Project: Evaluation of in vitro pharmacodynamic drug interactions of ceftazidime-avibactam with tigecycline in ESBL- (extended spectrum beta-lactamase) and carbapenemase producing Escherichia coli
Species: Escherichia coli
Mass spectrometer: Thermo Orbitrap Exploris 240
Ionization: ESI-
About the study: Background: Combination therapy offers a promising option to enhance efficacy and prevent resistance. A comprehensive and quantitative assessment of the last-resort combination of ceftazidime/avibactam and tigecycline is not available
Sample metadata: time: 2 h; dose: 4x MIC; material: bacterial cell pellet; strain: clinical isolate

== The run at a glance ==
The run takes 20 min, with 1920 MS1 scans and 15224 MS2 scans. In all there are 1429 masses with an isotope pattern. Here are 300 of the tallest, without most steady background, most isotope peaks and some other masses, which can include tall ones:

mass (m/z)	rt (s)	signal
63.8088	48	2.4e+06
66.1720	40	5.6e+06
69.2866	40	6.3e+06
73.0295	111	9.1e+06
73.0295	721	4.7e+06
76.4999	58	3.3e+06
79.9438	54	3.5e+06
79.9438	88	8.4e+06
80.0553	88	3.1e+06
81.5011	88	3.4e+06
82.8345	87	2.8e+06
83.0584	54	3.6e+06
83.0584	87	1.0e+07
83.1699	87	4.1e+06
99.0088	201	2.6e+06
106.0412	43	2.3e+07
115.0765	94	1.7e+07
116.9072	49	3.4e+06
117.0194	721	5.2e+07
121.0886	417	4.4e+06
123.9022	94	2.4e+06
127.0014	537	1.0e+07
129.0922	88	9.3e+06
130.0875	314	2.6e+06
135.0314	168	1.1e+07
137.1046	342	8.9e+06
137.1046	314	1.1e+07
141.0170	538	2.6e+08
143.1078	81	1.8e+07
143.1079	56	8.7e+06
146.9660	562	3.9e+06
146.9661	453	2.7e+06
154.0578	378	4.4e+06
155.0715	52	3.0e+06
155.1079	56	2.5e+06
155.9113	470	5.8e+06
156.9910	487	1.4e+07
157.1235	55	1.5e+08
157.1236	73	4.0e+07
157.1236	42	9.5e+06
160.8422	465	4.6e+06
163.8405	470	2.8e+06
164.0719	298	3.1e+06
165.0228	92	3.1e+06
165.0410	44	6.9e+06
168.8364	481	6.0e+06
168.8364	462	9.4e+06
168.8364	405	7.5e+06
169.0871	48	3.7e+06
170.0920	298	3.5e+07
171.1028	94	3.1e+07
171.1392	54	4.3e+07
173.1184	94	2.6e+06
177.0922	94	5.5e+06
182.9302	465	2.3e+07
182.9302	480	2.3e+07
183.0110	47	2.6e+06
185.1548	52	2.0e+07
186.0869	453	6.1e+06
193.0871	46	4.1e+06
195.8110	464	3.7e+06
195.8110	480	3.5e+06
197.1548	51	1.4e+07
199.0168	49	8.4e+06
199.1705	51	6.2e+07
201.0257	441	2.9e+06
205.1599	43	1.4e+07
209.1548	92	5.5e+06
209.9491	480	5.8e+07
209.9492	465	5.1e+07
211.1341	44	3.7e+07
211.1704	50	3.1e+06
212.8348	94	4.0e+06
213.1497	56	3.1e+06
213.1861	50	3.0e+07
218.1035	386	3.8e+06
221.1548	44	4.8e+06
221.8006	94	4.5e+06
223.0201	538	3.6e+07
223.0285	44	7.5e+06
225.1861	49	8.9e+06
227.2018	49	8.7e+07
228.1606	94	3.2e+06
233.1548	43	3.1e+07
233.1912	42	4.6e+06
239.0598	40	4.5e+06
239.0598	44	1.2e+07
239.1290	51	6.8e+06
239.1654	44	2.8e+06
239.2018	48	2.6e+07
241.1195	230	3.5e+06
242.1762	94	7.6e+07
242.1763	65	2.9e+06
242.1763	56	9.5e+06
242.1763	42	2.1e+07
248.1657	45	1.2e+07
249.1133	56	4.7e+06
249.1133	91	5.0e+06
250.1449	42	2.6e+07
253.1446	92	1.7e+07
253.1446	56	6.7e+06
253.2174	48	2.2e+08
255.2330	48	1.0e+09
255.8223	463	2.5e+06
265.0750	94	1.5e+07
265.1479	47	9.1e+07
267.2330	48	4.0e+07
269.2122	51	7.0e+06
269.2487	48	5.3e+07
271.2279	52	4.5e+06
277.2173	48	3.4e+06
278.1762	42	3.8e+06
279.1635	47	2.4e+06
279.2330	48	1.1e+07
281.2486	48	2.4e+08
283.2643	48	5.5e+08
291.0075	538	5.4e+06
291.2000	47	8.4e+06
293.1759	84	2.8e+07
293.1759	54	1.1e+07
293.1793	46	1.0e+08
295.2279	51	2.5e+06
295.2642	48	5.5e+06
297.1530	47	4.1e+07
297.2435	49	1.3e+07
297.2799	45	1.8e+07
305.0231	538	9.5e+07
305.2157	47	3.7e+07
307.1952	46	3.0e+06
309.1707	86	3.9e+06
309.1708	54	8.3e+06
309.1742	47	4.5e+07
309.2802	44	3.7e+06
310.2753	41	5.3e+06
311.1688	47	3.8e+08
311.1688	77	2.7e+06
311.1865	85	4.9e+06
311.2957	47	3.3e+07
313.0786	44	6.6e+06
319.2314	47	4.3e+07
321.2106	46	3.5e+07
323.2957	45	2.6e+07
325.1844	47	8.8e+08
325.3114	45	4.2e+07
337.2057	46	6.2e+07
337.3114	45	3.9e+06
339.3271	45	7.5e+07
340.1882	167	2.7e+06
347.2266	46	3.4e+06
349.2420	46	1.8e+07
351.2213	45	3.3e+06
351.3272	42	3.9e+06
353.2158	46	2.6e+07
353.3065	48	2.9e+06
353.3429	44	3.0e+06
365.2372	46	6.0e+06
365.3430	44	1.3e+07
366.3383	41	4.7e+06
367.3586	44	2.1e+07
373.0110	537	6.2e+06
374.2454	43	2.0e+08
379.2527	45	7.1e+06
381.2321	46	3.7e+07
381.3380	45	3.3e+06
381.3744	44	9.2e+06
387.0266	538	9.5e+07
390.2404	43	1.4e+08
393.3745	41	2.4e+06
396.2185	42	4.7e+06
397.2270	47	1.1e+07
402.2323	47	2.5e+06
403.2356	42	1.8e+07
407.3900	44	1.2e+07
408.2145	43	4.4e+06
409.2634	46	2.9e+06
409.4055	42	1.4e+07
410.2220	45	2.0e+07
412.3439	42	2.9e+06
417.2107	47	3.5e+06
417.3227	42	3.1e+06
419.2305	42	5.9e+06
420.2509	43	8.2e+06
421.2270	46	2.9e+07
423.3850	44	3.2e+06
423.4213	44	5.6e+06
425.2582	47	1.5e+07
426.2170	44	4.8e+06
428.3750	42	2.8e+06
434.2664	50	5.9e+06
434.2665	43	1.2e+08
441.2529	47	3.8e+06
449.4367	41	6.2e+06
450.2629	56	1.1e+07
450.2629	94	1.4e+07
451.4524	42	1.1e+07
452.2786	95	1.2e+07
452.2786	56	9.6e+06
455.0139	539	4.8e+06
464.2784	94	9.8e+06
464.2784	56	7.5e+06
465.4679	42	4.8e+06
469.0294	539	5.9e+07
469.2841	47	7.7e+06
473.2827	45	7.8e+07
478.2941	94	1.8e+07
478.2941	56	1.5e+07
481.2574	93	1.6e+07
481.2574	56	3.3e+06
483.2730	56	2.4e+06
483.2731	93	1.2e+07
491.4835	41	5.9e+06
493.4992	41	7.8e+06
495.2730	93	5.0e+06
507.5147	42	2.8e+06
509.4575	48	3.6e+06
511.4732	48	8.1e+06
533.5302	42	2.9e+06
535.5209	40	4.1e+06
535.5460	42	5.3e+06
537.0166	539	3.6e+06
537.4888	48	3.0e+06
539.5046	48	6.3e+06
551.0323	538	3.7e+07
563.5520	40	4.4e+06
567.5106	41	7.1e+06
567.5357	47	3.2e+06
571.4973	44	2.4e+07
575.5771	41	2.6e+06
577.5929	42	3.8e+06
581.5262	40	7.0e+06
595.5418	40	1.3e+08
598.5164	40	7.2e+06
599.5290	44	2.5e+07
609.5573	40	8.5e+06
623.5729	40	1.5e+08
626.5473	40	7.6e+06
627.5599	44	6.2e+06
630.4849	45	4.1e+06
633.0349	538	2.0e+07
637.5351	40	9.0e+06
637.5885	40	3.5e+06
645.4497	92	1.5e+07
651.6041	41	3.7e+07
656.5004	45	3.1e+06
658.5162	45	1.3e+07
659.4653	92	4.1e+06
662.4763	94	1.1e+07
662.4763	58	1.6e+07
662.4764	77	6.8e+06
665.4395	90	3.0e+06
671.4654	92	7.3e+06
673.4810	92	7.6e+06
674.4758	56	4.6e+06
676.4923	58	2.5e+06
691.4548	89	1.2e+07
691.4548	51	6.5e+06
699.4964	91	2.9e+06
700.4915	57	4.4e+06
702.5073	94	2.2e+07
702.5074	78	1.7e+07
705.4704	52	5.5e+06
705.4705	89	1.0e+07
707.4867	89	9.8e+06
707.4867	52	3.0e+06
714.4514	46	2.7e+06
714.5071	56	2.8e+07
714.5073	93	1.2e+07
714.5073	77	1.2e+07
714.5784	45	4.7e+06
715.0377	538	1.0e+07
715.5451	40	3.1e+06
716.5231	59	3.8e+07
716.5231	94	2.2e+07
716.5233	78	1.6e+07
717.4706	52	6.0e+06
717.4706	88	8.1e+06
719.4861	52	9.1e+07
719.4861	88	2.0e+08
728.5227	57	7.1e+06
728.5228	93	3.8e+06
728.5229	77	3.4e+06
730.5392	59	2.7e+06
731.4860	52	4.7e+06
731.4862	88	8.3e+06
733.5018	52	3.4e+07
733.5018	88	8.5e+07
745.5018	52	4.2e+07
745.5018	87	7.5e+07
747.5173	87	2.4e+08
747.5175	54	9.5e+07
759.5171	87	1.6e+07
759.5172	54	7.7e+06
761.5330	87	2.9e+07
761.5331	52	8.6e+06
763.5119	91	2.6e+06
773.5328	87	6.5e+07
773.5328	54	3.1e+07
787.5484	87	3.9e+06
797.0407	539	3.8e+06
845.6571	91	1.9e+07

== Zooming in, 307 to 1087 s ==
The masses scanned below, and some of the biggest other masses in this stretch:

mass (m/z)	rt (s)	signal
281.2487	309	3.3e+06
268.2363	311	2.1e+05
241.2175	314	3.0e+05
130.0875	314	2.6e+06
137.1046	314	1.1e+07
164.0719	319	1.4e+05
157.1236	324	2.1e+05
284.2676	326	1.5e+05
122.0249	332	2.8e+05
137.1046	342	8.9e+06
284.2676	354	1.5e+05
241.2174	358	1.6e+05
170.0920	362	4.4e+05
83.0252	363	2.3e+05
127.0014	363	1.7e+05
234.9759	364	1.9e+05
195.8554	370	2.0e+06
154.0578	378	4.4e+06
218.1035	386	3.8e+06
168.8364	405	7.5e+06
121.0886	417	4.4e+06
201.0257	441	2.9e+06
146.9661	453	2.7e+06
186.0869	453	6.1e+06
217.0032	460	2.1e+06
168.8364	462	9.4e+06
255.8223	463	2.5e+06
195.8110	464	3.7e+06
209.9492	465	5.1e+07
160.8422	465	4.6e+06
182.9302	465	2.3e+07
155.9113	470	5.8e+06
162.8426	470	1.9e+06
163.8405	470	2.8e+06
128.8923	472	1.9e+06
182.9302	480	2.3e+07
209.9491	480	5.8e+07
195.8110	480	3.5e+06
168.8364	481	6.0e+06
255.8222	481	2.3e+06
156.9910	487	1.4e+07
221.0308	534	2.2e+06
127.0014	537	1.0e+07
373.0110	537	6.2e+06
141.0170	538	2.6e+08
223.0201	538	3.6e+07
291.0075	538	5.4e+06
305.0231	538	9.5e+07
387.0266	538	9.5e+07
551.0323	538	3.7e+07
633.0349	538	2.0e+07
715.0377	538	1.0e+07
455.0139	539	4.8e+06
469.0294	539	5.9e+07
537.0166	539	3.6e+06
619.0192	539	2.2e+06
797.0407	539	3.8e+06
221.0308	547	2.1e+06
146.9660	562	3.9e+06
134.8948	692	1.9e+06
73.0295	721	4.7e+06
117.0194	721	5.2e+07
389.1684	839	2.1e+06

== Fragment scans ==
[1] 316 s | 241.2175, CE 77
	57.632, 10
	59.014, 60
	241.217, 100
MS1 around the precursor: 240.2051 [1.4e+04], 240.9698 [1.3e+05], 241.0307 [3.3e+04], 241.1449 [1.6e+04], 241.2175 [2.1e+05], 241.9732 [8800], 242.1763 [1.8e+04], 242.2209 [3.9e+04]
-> C15H29O2-; most likely C15H30O2 as [M-H]-. No structure assigned. A better scan would help confirm this. (p = 0.82).
Chance of each structure for C15H30O2 [M-H]-: Tridecyl acetate, CCCCCCCCCCCCCOC(C)=O (0.13) | 11-methyldodecyl acetate, CC(=O)OCCCCCCCCCCC(C)C (0.03) | other (0.84)
Peak formulas, by exact mass: 241.217 precursor | 59.014 C2H3O2-

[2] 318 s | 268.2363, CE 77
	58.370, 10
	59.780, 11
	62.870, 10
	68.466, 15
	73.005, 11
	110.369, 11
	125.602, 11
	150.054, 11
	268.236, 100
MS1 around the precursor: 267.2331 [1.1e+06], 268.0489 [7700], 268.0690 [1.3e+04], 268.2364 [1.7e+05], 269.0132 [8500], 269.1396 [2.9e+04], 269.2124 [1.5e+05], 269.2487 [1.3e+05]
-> Best ion formula, uncertain: C17H31O2-. The selected precursor is its M+1 isotope peak.

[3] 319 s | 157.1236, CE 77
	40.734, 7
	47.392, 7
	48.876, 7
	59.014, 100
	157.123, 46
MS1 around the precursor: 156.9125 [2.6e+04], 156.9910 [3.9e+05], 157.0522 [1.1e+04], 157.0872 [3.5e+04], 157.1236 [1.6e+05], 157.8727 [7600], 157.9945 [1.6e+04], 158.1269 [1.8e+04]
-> C9H17O2-; most likely C9H18O2 as [M-H]-. No structure assigned. A better scan would help confirm this. (p = 0.80) The spectrum may be mixed.
Chance of each structure for C9H18O2 [M-H]-: Heptyl acetate, CCCCCCCOC(C)=O (0.31) | other (0.69)
Peak formulas, by exact mass: 157.123 precursor | 59.014 C2H3O2-

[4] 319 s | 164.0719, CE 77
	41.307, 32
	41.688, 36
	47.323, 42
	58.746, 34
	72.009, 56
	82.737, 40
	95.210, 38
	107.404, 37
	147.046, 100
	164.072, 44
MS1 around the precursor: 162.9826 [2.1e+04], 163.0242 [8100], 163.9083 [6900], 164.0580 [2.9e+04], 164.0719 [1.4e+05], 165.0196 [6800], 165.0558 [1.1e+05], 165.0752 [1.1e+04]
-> Phenylalanine, NC(Cc1ccccc1)C(=O)O; C9H11NO2, [M-H]-. No standard was run. Much of the strong signal is not assigned to this ion.

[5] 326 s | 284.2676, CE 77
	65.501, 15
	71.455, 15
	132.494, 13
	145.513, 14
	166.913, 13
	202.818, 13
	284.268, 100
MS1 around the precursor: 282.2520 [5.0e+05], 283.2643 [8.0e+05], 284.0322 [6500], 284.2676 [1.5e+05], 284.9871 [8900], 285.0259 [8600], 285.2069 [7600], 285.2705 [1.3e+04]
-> Best ion formula, uncertain: C18H35O2-. The selected precursor is its M+1 isotope peak.

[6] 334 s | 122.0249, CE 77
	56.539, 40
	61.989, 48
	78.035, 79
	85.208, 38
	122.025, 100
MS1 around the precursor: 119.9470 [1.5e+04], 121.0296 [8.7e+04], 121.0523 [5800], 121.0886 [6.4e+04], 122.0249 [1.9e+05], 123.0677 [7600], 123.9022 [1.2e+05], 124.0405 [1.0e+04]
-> Ion formula C6H4NO2-; adduct and structure open.

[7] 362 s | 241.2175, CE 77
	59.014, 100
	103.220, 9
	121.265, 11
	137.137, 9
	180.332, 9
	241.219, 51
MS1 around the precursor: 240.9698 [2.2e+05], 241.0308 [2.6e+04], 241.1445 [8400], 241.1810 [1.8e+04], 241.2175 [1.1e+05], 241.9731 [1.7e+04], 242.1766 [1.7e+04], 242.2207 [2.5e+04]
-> C15H29O2-; most likely C15H30O2 as [M-H]-. No structure assigned. A better scan would help confirm this. (p = 0.82) The spectrum may be mixed.
Chance of each structure for C15H30O2 [M-H]-: Tridecyl acetate, CCCCCCCCCCCCCOC(C)=O (0.14) | 11-methyldodecyl acetate, CC(=O)OCCCCCCCCCCC(C)C (0.06) | 2-tridecanyl acetate, CCCCCCCCCCCC(C)OC(C)=O (0.03) | other (0.77)
Peak formulas, by exact mass: 241.219 precursor | 59.014 C2H3O2-

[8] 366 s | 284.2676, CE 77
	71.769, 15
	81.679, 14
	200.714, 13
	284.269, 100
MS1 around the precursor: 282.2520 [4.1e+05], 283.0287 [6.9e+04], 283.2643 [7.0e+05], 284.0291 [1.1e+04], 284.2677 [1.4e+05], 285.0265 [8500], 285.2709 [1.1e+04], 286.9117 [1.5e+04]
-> Ion formula C18H35O2-; adduct and structure open. The selected precursor is its M+1 isotope peak.

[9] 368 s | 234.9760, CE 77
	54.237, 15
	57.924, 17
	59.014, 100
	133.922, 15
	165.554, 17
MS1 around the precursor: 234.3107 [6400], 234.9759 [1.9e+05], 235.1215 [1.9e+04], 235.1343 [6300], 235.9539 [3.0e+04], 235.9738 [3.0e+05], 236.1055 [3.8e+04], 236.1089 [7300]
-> Likely inorganic or metal-containing ion. A better scan would help confirm this. (p = 0.78)

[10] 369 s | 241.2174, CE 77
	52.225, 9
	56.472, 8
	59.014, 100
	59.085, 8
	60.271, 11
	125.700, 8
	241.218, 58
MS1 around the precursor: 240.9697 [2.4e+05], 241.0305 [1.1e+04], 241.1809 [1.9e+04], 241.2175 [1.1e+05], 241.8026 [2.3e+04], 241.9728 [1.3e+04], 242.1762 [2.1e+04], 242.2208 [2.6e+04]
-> C15H29O2-; most likely C15H30O2 as [M-H]-. No structure assigned. A better scan would help confirm this. (p = 0.82) The spectrum may be mixed.
Chance of each structure for C15H30O2 [M-H]-: Tridecyl acetate, CCCCCCCCCCCCCOC(C)=O (0.14) | 11-methyldodecyl acetate, CC(=O)OCCCCCCCCCCC(C)C (0.06) | 2-tridecanyl acetate, CCCCCCCCCCCC(C)OC(C)=O (0.03) | other (0.77)
Peak formulas, by exact mass: 241.218 precursor | 59.014 C2H3O2-

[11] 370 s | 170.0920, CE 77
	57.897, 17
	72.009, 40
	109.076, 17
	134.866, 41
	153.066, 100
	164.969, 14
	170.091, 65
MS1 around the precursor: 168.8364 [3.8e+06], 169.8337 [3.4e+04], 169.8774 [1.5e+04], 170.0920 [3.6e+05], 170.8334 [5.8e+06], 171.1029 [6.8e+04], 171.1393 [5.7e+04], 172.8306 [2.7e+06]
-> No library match. Formula: undetermined. Mass differences fit NH3 to 153.066.

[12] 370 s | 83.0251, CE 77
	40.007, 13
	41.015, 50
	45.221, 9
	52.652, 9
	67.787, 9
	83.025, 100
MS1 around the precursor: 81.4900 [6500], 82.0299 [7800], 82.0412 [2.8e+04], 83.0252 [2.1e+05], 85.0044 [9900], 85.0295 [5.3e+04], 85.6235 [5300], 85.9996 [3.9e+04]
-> C3H3N2O-; most likely C3H4N2O as [M-H]-. No structure assigned. (p = 0.98).
Chance of each structure for C3H4N2O [M-H]-: N-cyanoacetamide, CC(=O)NC#N (0.45) | other (0.55)

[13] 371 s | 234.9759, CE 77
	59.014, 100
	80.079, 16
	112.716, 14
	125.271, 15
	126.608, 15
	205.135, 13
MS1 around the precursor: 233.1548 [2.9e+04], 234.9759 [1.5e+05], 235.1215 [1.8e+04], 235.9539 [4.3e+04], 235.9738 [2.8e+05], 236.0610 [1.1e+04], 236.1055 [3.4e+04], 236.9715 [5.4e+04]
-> Likely inorganic or metal-containing ion. A better scan would help confirm this. (p = 0.78)

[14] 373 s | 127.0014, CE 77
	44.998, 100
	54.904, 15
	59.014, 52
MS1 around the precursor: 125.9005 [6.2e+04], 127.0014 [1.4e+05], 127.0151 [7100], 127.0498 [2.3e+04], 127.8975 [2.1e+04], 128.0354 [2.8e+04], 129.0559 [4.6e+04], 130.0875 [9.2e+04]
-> Likely salt cluster ion: C3H4O4Na-. (p = 0.96)

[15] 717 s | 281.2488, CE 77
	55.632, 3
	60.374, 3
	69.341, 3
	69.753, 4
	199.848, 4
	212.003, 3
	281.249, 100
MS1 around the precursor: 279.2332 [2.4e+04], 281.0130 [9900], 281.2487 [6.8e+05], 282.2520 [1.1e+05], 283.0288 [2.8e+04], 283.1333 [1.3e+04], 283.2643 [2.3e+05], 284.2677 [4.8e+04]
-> Ion formula C18H33O2-; adduct and structure open. A better scan would help confirm this.

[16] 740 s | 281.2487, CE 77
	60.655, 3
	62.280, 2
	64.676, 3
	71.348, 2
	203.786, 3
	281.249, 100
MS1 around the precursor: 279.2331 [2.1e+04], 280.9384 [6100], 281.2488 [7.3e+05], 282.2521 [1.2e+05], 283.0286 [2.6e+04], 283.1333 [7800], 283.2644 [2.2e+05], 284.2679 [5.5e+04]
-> Ion formula C18H33O2-; adduct and structure open. A better scan would help confirm this.

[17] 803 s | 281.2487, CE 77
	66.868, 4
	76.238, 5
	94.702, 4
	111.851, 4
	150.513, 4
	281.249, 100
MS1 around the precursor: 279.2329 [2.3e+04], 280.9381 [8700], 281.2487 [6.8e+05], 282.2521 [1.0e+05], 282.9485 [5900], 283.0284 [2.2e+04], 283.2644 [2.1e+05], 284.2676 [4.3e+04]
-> Ion formula C18H33O2-; adduct and structure open. A better scan would help confirm this.

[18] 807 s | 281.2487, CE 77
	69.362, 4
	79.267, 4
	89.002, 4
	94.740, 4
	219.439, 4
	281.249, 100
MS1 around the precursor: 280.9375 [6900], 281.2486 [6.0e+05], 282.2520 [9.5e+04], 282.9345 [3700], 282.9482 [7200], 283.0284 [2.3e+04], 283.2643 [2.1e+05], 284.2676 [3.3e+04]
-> Ion formula C18H33O2-; adduct and structure open. A better scan would help confirm this.

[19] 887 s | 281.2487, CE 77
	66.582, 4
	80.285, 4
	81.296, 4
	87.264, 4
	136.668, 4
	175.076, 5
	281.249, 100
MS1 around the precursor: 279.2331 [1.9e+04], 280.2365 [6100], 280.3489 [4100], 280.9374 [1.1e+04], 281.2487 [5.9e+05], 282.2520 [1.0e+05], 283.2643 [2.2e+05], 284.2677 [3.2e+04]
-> Ion formula C18H33O2-; adduct and structure open. A better scan would help confirm this.

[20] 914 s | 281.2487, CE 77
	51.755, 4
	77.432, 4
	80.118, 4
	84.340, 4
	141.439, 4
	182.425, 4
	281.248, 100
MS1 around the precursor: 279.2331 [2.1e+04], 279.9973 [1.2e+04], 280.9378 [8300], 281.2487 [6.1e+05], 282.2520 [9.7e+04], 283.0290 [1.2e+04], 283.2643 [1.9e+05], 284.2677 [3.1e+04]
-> Ion formula C18H33O2-; adduct and structure open. A better scan would help confirm this.

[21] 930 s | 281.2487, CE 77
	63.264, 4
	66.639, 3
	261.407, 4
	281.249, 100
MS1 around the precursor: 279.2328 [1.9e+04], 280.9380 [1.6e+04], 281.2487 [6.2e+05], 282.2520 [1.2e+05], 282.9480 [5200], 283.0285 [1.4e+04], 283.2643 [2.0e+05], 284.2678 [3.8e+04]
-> Ion formula C18H33O2-; adduct and structure open. A better scan would help confirm this.

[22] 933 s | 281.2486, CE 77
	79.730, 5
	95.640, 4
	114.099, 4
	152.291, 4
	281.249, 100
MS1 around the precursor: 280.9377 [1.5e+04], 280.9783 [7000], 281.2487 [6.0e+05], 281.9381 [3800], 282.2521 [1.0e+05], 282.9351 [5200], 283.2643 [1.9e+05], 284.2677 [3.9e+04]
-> Ion formula C18H33O2-; adduct and structure open. A better scan would help confirm this.

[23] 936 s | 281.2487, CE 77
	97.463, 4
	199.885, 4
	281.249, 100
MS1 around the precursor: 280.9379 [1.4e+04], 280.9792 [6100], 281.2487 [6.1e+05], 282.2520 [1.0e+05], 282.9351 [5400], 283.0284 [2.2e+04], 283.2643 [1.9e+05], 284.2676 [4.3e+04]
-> Ion formula C18H33O2-; adduct and structure open. A better scan would help confirm this.

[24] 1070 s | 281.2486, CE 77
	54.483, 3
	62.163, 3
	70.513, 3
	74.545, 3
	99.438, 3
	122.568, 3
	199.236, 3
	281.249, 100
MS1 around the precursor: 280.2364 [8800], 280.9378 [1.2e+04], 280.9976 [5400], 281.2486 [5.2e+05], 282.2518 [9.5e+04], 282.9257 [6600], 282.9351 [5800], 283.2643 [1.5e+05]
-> Ion formula C18H33O2-; adduct and structure open. A better scan would help confirm this.

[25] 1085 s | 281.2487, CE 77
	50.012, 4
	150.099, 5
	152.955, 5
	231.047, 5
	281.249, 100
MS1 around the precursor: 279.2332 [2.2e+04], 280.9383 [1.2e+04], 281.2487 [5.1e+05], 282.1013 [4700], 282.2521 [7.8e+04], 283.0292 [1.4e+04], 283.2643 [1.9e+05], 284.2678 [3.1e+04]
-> Ion formula C18H33O2-; adduct and structure open.

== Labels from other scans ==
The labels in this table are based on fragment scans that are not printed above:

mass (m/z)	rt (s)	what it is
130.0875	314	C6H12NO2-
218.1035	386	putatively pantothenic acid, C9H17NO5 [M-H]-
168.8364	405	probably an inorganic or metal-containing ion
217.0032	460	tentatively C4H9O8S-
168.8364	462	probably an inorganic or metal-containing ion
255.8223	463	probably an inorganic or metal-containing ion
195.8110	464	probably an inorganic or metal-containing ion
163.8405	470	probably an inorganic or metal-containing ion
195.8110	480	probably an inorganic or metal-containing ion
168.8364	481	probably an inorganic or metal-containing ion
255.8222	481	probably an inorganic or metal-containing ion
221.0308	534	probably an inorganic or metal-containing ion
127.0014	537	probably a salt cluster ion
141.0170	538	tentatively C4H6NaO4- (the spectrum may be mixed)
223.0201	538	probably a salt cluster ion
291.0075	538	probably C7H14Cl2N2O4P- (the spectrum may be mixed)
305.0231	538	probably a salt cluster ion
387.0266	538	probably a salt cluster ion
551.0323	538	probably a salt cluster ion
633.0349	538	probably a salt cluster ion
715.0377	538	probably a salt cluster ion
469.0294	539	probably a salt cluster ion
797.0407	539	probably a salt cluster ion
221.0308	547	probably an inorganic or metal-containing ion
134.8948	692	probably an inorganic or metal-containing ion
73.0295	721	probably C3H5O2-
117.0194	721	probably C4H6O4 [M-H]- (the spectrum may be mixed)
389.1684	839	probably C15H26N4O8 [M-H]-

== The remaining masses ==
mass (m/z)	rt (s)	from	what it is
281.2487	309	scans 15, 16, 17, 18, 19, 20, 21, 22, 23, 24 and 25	probably C18H33O2-
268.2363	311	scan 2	perhaps an isotope peak of C17H31O2-
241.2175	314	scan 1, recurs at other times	probably C15H30O2 [M-H]- (perhaps background, or a peak's tail)
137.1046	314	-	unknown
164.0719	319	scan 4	likely Phenylalanine, C9H11NO2 [M-H]- (the spectrum may be mixed)
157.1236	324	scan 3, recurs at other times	probably C9H18O2 [M-H]- (the spectrum may be mixed) (perhaps background, or a peak's tail)
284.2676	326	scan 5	perhaps an isotope peak of C18H35O2-
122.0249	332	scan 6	probably C6H4NO2-
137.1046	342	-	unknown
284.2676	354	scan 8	perhaps an isotope peak of C18H35O2-
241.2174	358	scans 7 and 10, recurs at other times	probably C15H30O2 [M-H]- (the spectrum may be mixed) (perhaps background, or a peak's tail)
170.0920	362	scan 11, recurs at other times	unknown (perhaps background, or a peak's tail)
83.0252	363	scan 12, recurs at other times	probably C3H4N2O [M-H]- (perhaps background, or a peak's tail)
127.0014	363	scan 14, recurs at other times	probably a salt cluster ion (perhaps background, or a peak's tail)
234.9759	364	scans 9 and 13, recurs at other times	probably an inorganic or metal-containing ion (perhaps background, or a peak's tail)
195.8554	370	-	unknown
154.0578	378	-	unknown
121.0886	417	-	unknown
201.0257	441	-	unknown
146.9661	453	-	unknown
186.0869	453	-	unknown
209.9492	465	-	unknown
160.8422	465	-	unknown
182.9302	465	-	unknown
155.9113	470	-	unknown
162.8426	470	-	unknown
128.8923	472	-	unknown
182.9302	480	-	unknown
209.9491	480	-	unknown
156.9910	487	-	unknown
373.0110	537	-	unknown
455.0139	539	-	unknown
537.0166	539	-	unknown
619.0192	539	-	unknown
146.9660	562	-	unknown